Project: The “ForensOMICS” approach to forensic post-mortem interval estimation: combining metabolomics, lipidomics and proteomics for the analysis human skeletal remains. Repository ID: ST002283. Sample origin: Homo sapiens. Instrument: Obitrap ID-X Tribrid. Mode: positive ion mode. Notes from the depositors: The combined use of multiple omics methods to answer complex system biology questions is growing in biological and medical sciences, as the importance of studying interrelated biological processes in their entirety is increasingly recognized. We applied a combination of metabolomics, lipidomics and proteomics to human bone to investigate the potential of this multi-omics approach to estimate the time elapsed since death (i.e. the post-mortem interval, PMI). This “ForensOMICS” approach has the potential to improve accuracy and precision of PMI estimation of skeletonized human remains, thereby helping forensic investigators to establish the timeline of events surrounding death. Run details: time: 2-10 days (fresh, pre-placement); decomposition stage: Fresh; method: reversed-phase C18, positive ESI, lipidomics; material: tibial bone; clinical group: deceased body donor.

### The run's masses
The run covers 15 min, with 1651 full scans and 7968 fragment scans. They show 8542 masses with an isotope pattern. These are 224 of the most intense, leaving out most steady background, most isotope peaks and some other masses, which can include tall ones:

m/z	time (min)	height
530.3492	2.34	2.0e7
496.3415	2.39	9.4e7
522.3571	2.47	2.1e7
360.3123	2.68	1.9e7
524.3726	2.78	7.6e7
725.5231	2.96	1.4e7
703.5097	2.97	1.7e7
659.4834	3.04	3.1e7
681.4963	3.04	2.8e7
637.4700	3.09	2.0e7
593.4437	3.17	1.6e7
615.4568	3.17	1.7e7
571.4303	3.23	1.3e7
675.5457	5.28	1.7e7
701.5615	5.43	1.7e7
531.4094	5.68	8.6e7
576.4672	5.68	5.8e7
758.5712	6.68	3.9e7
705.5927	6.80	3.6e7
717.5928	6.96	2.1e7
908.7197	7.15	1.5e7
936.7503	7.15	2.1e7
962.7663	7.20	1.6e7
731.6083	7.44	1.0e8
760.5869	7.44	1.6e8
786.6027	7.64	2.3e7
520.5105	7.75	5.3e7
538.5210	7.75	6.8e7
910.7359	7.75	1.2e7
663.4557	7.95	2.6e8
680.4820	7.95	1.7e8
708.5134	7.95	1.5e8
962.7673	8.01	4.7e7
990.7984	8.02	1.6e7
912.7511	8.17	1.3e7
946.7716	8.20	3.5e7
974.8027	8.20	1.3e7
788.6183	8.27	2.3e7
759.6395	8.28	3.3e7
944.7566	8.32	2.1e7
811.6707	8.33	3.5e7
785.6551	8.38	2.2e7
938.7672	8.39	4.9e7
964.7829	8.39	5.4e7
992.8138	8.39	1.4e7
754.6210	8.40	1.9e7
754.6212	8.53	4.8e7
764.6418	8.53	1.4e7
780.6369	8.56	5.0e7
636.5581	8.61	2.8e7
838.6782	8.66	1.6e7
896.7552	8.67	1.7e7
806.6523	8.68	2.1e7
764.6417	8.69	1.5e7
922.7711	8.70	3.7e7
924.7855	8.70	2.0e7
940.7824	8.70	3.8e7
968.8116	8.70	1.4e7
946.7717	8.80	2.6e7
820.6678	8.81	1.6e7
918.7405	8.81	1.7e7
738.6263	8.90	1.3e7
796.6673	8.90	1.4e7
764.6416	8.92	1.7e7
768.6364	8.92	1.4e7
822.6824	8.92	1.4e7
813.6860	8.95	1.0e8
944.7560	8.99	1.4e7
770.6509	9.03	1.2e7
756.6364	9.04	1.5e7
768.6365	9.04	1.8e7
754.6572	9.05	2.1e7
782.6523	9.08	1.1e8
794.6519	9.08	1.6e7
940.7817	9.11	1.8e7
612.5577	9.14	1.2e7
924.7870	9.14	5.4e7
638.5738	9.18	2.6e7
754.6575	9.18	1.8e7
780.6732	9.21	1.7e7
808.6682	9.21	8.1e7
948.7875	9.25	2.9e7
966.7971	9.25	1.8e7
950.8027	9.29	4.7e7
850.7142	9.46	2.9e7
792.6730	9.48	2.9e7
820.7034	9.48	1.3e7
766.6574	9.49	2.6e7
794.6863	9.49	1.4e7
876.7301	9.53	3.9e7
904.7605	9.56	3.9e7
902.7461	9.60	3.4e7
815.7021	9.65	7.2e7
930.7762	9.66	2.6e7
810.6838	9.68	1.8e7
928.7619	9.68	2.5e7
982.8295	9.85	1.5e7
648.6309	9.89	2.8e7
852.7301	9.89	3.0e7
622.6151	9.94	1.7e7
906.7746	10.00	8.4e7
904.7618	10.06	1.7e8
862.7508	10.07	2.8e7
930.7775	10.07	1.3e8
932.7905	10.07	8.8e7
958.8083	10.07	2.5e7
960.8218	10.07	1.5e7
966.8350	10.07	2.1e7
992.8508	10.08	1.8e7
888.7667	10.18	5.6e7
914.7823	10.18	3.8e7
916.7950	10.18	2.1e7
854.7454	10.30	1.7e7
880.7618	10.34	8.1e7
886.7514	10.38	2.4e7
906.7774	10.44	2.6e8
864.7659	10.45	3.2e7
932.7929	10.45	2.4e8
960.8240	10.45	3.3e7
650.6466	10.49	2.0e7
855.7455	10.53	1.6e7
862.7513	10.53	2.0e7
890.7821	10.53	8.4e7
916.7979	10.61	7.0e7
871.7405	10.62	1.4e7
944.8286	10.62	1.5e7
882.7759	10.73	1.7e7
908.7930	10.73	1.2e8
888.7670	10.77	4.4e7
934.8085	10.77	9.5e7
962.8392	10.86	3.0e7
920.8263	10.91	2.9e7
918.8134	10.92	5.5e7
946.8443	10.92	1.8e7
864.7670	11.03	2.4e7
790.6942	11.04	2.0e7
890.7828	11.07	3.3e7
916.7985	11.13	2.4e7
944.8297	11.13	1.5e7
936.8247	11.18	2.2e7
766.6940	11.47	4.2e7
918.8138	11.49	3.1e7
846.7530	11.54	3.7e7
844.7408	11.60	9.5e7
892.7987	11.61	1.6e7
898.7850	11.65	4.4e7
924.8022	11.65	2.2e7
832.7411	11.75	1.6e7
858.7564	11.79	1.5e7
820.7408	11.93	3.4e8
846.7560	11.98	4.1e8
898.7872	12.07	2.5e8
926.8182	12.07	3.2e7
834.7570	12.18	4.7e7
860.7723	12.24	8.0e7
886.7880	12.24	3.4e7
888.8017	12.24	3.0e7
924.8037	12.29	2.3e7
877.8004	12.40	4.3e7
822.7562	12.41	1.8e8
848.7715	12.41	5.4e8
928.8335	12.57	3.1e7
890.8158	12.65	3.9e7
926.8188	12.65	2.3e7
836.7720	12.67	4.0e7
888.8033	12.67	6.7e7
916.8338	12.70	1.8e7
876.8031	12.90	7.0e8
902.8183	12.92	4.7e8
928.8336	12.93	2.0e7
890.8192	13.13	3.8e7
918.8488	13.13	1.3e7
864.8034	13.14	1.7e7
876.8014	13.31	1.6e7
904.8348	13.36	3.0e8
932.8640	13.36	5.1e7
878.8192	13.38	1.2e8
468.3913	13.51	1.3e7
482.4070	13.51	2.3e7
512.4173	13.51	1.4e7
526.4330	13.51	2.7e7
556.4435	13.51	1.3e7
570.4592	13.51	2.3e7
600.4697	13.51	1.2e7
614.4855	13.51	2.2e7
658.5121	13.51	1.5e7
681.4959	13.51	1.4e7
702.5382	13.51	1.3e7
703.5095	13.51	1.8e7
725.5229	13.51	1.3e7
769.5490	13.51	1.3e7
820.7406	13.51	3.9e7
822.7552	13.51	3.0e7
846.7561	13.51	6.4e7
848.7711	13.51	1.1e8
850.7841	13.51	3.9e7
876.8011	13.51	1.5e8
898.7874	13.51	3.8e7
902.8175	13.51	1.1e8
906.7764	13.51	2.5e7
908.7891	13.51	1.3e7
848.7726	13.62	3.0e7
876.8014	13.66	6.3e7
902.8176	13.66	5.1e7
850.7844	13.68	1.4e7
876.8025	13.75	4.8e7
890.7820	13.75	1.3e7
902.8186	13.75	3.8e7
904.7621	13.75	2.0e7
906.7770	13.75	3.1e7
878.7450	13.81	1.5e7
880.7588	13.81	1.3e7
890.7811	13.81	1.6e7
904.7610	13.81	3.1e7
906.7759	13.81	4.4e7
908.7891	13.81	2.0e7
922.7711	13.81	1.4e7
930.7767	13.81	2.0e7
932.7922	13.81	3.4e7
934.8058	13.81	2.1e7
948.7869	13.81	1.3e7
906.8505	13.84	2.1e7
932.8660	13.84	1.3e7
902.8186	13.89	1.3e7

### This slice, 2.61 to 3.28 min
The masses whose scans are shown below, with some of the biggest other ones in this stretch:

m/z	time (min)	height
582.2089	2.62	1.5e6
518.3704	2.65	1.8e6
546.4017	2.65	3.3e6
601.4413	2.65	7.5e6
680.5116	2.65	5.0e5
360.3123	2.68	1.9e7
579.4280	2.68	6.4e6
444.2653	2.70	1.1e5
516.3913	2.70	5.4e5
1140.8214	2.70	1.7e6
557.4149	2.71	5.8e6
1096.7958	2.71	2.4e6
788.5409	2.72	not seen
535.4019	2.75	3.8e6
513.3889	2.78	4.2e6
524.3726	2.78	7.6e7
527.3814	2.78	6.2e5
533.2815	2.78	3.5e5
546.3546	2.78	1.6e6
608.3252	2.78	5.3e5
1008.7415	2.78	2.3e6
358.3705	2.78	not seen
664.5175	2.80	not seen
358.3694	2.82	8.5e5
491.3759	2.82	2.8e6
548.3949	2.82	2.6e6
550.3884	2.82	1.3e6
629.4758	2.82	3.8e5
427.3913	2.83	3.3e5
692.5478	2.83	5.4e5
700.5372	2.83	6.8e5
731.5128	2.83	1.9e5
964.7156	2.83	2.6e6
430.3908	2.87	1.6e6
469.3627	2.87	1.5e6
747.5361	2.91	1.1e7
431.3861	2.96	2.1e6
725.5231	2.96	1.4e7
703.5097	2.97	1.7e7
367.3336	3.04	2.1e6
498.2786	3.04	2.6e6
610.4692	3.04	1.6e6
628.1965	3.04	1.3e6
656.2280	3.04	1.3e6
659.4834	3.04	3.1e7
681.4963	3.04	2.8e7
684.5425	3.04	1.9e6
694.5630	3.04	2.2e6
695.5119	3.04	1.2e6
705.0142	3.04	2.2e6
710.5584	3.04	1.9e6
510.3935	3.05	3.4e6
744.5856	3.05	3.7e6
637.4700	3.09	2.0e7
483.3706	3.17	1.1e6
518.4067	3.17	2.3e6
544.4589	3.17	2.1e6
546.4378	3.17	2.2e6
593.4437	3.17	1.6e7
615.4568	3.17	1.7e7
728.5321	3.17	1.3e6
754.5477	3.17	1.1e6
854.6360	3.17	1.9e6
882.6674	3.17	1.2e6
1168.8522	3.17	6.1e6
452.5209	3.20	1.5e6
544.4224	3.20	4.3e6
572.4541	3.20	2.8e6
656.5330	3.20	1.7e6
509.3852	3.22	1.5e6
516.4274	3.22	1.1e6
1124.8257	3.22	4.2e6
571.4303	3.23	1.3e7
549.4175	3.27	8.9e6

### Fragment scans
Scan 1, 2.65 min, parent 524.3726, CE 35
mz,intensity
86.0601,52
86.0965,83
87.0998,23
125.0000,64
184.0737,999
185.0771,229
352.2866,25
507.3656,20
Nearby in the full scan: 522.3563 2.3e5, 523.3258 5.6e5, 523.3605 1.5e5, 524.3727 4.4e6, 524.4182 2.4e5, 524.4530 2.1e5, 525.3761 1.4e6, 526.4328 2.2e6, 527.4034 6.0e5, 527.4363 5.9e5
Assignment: Composition C26H55NO7P+; not identified further. Likely class: Glycerophospholipids.
Assigned peaks:
86.0601 = C4H8NO+
86.0965 = C5H12N+
125.0000 = C2H6O4P+
184.0737 = C5H15NO4P+

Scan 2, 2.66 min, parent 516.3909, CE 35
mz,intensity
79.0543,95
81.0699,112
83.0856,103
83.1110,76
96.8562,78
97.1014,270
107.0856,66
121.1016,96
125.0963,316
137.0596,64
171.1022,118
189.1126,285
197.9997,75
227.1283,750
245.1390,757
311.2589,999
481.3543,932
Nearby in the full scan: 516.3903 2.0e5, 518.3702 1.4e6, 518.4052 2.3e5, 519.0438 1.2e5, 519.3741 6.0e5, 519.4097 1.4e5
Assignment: Best ion formula, uncertain: C28H54NO7+.
Assigned peaks:
79.0543 = C6H7+
81.0699 = C6H9+
83.0856 = C6H11+
97.1014 = C7H13+
107.0856 = C8H11+
125.0963 = C8H13O+
137.0596 = C8H9O2+
171.1022 = C9H15O3+
189.1126 = C9H17O4+
227.1283 = C12H19O4+
245.1390 = C12H21O5+
311.2589 = C19H35O3+
481.3543 = C28H49O6+ (loss of H2O + NH3)

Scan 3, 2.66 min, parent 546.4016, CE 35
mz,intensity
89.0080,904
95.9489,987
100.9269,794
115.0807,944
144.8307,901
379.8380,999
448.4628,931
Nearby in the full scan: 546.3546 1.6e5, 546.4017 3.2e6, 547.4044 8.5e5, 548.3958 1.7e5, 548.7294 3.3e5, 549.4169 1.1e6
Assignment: Best ion formula, uncertain: C29H56NO8+. This scan alone may not settle the call. Much of the strong signal is not assigned to this ion.

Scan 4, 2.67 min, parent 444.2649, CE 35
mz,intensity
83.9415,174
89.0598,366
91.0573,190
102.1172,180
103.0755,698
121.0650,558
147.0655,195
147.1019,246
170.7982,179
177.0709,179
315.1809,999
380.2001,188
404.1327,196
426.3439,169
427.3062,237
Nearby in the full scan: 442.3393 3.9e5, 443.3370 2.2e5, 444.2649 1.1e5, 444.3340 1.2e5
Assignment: Small ions: 147.1019 C7H15O3+, 147.0655 C6H11O4+, 121.0650 C8H9O+, 103.0755 C5H11O2+, 89.0598 C4H9O2+. Possible markers: 89.0598 (polyethylene glycol unit). Ranked ion formulas (unconfirmed): C19H44NO6P2+, score 0.16. The spectrum may be mixed.

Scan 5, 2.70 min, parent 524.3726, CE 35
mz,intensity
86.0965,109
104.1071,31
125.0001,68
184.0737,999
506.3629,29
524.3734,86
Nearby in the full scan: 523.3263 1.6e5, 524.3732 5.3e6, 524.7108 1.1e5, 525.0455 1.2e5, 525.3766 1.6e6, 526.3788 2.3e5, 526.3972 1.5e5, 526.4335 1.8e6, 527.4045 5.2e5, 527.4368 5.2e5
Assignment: Fragments are those of a lysophosphatidylcholine. Mass fits LPC 18:0, C26H54NO7P, as [M+H]+.
Assigned peaks:
86.0965 = C5H12N+
125.0001 = C2H6O4P+
184.0737 = C5H15NO4P+
524.3734 = C26H55NO7P+ (precursor)

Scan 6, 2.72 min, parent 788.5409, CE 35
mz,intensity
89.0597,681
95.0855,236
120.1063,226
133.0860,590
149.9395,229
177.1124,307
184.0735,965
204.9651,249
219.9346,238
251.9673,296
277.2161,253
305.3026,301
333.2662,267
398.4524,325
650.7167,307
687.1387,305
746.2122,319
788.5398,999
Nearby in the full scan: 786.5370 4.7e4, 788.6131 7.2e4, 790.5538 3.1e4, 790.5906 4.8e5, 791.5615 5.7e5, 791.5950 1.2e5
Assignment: Small ions: 133.0860 C6H13O3+, 95.0855 C7H11+, 89.0597 C4H9O2+. Possible markers: 133.0860 (polyethylene glycol unit), 89.0597 (polyethylene glycol unit).

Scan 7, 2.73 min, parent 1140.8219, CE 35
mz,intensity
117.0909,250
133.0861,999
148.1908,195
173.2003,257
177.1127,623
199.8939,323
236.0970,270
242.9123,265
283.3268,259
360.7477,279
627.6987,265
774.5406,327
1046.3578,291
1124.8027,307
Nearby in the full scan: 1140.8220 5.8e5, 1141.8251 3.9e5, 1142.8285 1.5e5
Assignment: Tentatively Polyethylene glycol cetyl ether, CCCCCCCCCCCCCCCCOCCOCCOCCOCCOCCOCCOCCOCCOCCOCCOCCOCCOCCOCCOCCOCCOCCOCCOCCOCCO or a related isomer (C56H114O21, [M+NH4]+).

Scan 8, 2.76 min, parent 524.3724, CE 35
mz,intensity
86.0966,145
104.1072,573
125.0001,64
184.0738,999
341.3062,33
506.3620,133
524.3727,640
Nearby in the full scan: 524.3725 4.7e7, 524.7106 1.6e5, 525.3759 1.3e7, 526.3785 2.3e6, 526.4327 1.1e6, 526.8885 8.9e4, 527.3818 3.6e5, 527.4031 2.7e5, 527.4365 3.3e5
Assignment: Fragments are those of a lysophosphatidylcholine. Mass fits LPC 18:0, C26H54NO7P, as [M+H]+.
Assigned peaks:
86.0966 = C5H12N+
104.1072 = C5H14NO+
125.0001 = C2H6O4P+
184.0738 = C5H15NO4P+
506.3620 = C26H53NO6P+ (loss of H2O)
524.3727 = C26H55NO7P+ (precursor)

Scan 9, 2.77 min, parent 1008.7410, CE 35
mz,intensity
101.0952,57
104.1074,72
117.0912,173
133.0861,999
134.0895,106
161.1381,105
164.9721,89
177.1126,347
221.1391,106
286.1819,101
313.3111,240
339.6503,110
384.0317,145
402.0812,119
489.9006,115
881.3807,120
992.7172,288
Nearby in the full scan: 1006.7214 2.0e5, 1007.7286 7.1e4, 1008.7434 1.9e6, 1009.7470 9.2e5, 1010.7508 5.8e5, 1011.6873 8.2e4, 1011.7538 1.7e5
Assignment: Small ions: 133.0861 C6H13O3+, 117.0912 C6H13O2+, 104.1074 C5H14NO+. Possible markers: 133.0861 (polyethylene glycol unit).

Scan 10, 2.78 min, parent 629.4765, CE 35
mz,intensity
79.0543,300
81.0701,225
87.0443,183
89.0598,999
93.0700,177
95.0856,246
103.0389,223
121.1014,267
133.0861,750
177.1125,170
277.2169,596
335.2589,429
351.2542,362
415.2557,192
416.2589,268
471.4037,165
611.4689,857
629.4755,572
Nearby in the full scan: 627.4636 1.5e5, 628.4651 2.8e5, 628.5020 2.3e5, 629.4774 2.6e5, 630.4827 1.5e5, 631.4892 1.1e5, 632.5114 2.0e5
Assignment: Small ions: 133.0861 C6H13O3+, 103.0389 C4H7O3+, 95.0856 C7H11+, 93.0700 C7H9+, 89.0598 C4H9O2+, 87.0443 C4H7O2+, 81.0701 C6H9+, 79.0543 C6H7+. Possible markers: 133.0861 (polyethylene glycol unit), 89.0598 (polyethylene glycol unit).

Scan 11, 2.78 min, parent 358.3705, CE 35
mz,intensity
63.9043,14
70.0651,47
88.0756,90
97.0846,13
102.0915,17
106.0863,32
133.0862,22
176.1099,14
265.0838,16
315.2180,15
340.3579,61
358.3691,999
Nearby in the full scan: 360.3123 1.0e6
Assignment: Composition C22H48NO2+; not identified further.
Assigned peaks:
340.3579 = C22H46NO+ (loss of H2O)
358.3691 = C22H48NO2+ (precursor)

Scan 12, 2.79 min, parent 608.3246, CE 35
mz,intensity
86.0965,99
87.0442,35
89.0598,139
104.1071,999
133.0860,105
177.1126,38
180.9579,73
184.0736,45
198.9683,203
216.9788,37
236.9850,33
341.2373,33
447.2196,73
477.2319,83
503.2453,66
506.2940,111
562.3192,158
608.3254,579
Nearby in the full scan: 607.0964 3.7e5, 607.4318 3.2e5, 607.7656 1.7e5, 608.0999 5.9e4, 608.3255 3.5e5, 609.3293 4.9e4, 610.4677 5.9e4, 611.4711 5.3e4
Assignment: Mass differences fit CH2O2 to 562.3192. Small ions: 133.0860 C6H13O3+, 104.1071 C5H14NO+, 89.0598 C4H9O2+, 86.0965 C5H12N+. Possible markers: 104.1071 (choline).

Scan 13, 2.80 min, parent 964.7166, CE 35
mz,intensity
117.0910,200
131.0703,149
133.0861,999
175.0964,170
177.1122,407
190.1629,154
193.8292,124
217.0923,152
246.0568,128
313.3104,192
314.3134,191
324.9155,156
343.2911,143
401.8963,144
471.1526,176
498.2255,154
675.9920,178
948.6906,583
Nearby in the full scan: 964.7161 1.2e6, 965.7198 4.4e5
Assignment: Composition C48H102NO17+; not identified further. This scan alone may not settle the call.

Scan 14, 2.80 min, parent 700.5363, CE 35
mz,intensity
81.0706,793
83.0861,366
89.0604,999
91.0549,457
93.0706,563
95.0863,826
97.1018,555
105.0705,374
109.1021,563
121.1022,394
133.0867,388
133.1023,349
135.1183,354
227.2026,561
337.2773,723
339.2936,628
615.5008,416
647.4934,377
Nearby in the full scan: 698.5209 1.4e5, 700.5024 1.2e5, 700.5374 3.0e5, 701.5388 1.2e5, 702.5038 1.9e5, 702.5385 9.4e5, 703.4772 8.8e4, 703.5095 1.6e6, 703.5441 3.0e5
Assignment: Small ions: 105.0705 C8H9+, 97.1018 C7H13+, 93.0706 C7H9+, 91.0549 C7H7+, 89.0604 C4H9O2+, 83.0861 C6H11+, 81.0706 C6H9+. Possible markers: 91.0549 (benzyl or tropylium), 89.0604 (polyethylene glycol unit).

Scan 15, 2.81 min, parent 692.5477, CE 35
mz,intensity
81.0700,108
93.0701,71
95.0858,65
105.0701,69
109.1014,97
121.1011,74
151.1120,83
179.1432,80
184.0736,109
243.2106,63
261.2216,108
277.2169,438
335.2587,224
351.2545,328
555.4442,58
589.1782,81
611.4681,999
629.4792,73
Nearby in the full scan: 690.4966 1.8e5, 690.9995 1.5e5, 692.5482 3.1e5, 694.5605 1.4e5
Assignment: Best ion formula, uncertain: C41H74NO7+. Another ion of the same compound would help confirm this.
Assigned peaks:
81.0700 = C6H9+
93.0701 = C7H9+
95.0858 = C7H11+
105.0701 = C8H9+
109.1014 = C8H13+
151.1120 = C10H15O+
179.1432 = C12H19O+
243.2106 = C18H27+
261.2216 = C18H29O+
277.2169 = C18H29O2+
335.2587 = C21H35O3+
351.2545 = C21H35O4+
611.4681 = C39H63O5+
629.4792 = C39H65O6+

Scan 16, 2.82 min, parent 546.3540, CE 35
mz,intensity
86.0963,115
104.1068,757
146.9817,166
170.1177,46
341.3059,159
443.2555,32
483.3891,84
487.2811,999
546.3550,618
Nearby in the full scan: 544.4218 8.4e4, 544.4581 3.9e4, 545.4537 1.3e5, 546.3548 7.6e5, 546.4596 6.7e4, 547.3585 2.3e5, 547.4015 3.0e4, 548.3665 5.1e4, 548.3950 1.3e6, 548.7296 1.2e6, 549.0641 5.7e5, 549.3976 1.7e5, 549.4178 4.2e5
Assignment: Appears at about the same time as scan 5, and the two masses fit one molecule, C26H54NO7P, as [M+H]+ there and [M+Na]+ here. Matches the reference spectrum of LPC 18:0: C26H54NO7P, ion [M+Na]+. Belongs to lysophosphatidylcholine.
Assigned peaks:
86.0963 = C5H12N+
104.1068 = C5H14NO+
146.9817 = C2H5NaO4P+
341.3059 = C21H41O3+
487.2811 = C23H45NaO7P+ (loss of C3H9N)
546.3550 = C26H54NNaO7P+ (precursor)

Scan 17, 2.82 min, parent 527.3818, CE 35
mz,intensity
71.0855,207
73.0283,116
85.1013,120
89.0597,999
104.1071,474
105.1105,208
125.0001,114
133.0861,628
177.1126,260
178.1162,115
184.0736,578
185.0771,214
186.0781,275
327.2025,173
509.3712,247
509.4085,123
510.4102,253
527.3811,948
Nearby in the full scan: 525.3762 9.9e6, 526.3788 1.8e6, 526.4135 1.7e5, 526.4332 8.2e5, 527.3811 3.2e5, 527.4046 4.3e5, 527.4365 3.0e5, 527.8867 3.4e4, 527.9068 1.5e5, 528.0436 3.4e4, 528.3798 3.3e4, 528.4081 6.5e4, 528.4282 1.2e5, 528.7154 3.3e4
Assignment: Small ions: 133.0861 C6H13O3+, 104.1071 C5H14NO+, 89.0597 C4H9O2+, 85.1013 C6H13+, 73.0283 C3H5O2+, 71.0855 C5H11+. Possible markers: 133.0861 (polyethylene glycol unit), 104.1071 (choline), 89.0597 (polyethylene glycol unit). Ranked ion formulas (unconfirmed): C25H56N2O7P+, score 0.24. The spectrum may be mixed.

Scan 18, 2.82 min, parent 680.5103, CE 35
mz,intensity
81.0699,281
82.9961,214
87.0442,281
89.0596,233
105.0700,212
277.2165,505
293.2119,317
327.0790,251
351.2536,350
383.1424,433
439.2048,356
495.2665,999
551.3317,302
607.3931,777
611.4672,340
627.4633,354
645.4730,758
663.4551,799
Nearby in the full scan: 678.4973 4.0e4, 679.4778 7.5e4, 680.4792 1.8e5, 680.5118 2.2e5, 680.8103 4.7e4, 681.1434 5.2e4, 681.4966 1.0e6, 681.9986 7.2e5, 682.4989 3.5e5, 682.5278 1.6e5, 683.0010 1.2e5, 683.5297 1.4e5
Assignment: Mass differences fit H2O + NH3 to 645.4730. Small ions: 105.0700 C8H9+, 89.0596 C4H9O2+, 87.0442 C4H7O2+, 81.0699 C6H9+. Possible markers: 89.0596 (polyethylene glycol unit). The spectrum may be mixed.

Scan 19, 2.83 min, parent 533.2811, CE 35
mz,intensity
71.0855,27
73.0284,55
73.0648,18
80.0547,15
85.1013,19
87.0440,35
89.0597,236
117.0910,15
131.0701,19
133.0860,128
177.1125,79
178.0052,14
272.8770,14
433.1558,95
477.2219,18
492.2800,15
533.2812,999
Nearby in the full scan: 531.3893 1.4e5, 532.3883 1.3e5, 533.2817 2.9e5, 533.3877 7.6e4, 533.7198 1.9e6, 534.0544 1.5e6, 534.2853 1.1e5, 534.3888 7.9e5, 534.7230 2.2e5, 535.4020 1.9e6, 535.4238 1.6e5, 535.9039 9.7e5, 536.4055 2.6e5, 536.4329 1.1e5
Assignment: Likely formula C35H36N2O3 ([M+H]+, ion C35H37N2O3+). Likely class: Benzopyrans. This scan alone may not settle the call. The spectrum may be mixed.
Assigned peaks:
71.0855 = C5H11+
73.0284 = C3H5O2+
73.0648 = C4H9O+
85.1013 = C6H13+
87.0440 = C4H7O2+
117.0910 = C6H13O2+
131.0701 = C6H11O3+
433.1558 = C28H21N2O3+
533.2812 = C35H37N2O3+ (precursor)
Structure candidates for C35H36N2O3 [M+H]+, most likely first:
2-Anilino-3-methyl-6-(dibutylamino)fluoran, CCCCN(CCCC)c1ccc2c(c1)Oc1cc(C)c(Nc3ccccc3)cc1C21OC(=O)c2ccccc21: 22%
CCCCCCN(CC)c1ccc2c(c1)Oc1cc(C)c(Nc3ccccc3)cc1C21OC(=O)c2ccccc21: 8%
CCCCN(CCCC)c1ccc2c(c1)Oc1cc(Nc3ccccc3)c(C)cc1C21OC(=O)c2ccccc21: 3%
CCCCN(CCCC)c1ccc2c(c1)C1(OC(=O)c3ccccc31)c1cc(Nc3ccccc3)c(C)cc1O2: 3%
none of these: 64%

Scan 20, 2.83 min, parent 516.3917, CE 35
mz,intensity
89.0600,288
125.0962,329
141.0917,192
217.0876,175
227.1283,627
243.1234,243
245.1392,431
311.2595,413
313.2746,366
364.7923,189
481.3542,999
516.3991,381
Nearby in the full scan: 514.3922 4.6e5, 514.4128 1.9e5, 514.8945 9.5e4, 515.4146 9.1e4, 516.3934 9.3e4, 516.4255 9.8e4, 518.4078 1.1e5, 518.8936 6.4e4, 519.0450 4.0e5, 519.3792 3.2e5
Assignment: Best ion formula, uncertain: C28H54NO7+. The spectrum may be mixed.
Assigned peaks:
125.0962 = C8H13O+
141.0917 = C8H13O2+
227.1283 = C12H19O4+
243.1234 = C12H19O5+
245.1392 = C12H21O5+
311.2595 = C19H35O3+
313.2746 = C19H37O3+
481.3542 = C28H49O6+ (loss of H2O + NH3)

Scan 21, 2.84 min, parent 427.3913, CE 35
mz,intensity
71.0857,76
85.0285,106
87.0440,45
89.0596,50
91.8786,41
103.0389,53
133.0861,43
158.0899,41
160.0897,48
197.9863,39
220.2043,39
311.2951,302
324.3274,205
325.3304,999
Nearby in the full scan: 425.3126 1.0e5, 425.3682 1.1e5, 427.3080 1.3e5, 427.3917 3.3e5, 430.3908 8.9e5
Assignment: Best ion formula, uncertain: C25H51N2O3+. This scan alone may not settle the call. Much of the strong signal is not assigned to this ion.

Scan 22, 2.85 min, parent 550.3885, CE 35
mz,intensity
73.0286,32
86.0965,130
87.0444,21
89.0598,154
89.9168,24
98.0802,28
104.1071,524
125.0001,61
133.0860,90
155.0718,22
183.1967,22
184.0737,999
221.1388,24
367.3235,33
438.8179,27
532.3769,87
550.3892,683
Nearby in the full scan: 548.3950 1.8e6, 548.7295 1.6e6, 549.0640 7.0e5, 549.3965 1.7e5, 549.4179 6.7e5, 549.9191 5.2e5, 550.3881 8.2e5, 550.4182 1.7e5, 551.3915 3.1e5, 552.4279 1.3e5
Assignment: lysophosphatidylcholine; LPC 20:1; C28H56NO7P; [M+H]+.
Assigned peaks:
86.0965 = C5H12N+
104.1071 = C5H14NO+
125.0001 = C2H6O4P+
184.0737 = C5H15NO4P+
532.3769 = C28H55NO6P+ (loss of H2O)
550.3892 = C28H57NO7P+ (precursor)

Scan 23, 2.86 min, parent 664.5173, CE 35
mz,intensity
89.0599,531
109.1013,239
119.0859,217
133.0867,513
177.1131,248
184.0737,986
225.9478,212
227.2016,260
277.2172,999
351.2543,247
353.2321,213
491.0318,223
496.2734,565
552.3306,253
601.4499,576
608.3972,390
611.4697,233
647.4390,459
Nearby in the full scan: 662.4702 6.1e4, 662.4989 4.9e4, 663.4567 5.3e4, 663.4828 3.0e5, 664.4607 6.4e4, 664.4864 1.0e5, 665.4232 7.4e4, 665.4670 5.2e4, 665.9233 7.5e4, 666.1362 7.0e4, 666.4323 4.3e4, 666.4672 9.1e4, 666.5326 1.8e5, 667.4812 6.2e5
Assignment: Small ions: 133.0867 C6H13O3+, 119.0859 C9H11+, 109.1013 C8H13+, 89.0599 C4H9O2+. Possible markers: 133.0867 (polyethylene glycol unit), 89.0599 (polyethylene glycol unit).

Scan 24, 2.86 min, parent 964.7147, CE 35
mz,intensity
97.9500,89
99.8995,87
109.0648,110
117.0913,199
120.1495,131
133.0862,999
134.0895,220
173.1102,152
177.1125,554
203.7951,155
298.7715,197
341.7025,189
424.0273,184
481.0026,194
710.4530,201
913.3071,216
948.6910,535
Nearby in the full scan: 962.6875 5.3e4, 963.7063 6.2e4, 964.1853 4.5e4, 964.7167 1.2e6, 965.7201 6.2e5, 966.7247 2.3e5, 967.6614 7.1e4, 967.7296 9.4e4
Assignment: Composition C48H102NO17+; not identified further. This scan alone may not settle the call.

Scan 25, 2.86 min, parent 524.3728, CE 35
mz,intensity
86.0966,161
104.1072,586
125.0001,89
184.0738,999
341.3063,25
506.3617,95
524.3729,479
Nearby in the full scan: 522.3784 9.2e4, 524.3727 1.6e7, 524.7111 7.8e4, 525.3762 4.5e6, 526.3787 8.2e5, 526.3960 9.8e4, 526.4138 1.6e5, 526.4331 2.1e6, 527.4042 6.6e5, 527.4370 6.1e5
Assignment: Fragments are those of a lysophosphatidylcholine. Mass fits LPC 18:0, C26H54NO7P, as [M+H]+. Branching and the place of the chain on the backbone are not determined.
Assigned peaks:
86.0966 = C5H12N+
104.1072 = C5H14NO+
125.0001 = C2H6O4P+
184.0738 = C5H15NO4P+
506.3617 = C26H53NO6P+ (loss of H2O)
524.3729 = C26H55NO7P+ (precursor)

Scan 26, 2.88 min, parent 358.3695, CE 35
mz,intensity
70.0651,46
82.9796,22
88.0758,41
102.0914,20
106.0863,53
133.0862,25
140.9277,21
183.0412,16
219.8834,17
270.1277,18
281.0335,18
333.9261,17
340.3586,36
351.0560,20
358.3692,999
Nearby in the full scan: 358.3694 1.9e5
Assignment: Composition C22H48NO2+; not identified further. This scan alone may not settle the call.
Assigned peaks:
70.0651 = C4H8N+
88.0758 = C4H10NO+
102.0914 = C5H12NO+
106.0863 = C4H12NO2+
340.3586 = C22H46NO+ (loss of H2O)
358.3692 = C22H48NO2+ (precursor)

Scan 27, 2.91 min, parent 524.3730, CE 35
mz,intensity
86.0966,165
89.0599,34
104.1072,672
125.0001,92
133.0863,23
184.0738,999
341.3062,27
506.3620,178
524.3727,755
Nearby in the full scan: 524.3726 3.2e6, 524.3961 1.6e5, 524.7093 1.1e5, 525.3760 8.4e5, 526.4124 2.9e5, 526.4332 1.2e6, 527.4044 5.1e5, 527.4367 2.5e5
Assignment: Level 3: LPC 18:0 | C26H54NO7P | [M+H]+.
Assigned peaks:
86.0966 = C5H12N+
104.1072 = C5H14NO+
125.0001 = C2H6O4P+
184.0738 = C5H15NO4P+
506.3620 = C26H53NO6P+ (loss of H2O)
524.3727 = C26H55NO7P+ (precursor)

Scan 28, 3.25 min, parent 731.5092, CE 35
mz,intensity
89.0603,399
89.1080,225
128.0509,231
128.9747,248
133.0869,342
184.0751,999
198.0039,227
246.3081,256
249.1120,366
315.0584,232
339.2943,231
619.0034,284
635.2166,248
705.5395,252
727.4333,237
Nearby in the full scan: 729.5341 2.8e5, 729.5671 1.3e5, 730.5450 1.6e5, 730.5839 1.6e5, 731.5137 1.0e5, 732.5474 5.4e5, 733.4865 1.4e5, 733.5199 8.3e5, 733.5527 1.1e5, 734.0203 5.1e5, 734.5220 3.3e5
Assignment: Small ions: 89.1080 C4H13N2+, 89.0603 C4H9O2+. Possible markers: 89.0603 (polyethylene glycol unit).

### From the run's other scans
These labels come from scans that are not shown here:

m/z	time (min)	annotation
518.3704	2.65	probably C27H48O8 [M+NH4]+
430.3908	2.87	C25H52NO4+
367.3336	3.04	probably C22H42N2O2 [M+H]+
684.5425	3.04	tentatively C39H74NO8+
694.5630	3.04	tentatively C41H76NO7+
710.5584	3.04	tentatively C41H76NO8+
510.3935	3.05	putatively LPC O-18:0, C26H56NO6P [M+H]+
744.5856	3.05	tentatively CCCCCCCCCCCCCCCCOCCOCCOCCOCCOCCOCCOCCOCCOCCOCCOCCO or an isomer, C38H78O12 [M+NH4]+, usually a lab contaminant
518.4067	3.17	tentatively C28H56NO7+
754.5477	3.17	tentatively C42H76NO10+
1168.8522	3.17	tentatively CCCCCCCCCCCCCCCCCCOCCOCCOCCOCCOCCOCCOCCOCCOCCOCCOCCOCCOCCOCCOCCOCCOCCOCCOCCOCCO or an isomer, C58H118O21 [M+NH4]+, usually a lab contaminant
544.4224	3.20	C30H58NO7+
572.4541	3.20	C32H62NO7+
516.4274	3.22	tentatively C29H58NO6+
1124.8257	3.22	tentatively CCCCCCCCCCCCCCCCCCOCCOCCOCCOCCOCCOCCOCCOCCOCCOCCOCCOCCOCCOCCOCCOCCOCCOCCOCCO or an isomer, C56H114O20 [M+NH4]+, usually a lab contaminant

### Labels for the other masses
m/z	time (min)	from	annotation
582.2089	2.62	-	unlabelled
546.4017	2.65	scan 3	tentatively C29H56NO8+ (the spectrum may be mixed), in a PEG-type series, so probably a contaminant
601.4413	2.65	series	likely an ethoxylated polymer, in a series 44.026 Da apart in neutral mass
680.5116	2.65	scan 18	unlabelled
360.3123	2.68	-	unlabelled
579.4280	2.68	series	likely an ethoxylated polymer, in a series 44.026 Da apart in neutral mass
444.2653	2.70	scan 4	unlabelled
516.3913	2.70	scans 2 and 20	tentatively C28H54NO7+
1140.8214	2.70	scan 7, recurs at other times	tentatively Polyethylene glycol cetyl ether or an isomer, C56H114O21 [M+NH4]+, usually a lab contaminant (perhaps background, or a peak's tail)
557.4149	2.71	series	likely an ethoxylated polymer, in a series 44.026 Da apart in neutral mass
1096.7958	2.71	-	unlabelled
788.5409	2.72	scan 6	unlabelled
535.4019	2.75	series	likely an ethoxylated polymer, in a series 44.026 Da apart in neutral mass
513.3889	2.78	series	likely an ethoxylated polymer, in a series 44.026 Da apart in neutral mass
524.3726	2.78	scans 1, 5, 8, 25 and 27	LPC 18:0, C26H54NO7P [M+H]+
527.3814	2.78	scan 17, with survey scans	probably an isotope peak of 524.3726
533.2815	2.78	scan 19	probably C35H36N2O3 [M+H]+ (the spectrum may be mixed)
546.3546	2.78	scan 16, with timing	probably [M+Na]+ of the molecule that gives 524.3726 (LPC 18:0)
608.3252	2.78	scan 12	unlabelled
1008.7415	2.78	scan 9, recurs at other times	unlabelled (perhaps background, or a peak's tail)
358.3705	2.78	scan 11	C22H48NO2+ (not in the survey scan, so doubtful)
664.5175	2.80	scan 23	unlabelled
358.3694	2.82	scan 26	probably C22H48NO2+
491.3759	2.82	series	likely an ethoxylated polymer, in a series 44.026 Da apart in neutral mass
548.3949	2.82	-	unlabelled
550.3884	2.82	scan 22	LPC 20:1, C28H56NO7P [M+H]+
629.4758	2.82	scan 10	unlabelled
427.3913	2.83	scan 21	tentatively C25H51N2O3+ (the spectrum may be mixed)
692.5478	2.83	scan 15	tentatively C41H74NO7+
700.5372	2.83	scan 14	unlabelled
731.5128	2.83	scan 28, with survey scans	probably an isotope peak of 730.5110
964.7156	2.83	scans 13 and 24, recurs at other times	probably C48H102NO17+ (perhaps background, or a peak's tail)
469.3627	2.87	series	likely an ethoxylated polymer, in a series 44.026 Da apart in neutral mass
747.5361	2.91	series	likely an ethoxylated polymer, in a series 44.026 Da apart in neutral mass
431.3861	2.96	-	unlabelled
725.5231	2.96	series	likely an ethoxylated polymer, in a series 44.026 Da apart in neutral mass
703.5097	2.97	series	likely an ethoxylated polymer, in a series 44.026 Da apart in neutral mass
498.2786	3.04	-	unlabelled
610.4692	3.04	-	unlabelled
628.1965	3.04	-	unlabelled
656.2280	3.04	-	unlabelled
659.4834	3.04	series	likely an ethoxylated polymer, in a series 44.026 Da apart in neutral mass
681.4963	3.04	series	likely an ethoxylated polymer, in a series 44.026 Da apart in neutral mass
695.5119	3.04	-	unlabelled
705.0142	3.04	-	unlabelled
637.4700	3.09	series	likely an ethoxylated polymer, in a series 44.026 Da apart in neutral mass
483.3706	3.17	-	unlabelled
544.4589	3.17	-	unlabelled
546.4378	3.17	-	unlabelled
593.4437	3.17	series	likely an ethoxylated polymer, in a series 44.026 Da apart in neutral mass
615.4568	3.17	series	likely an ethoxylated polymer, in a series 44.026 Da apart in neutral mass
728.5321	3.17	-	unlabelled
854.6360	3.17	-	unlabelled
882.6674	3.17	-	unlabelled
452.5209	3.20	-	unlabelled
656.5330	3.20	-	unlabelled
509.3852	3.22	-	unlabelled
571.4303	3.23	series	likely an ethoxylated polymer, in a series 44.026 Da apart in neutral mass
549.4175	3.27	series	likely an ethoxylated polymer, in a series 44.026 Da apart in neutral mass

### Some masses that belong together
- At 2.78 min, 2 masses probably come from one molecule, LPC 18:0 (C26H54NO7P): 524.3726 [M+H]+ and 546.3546 [M+Na]+.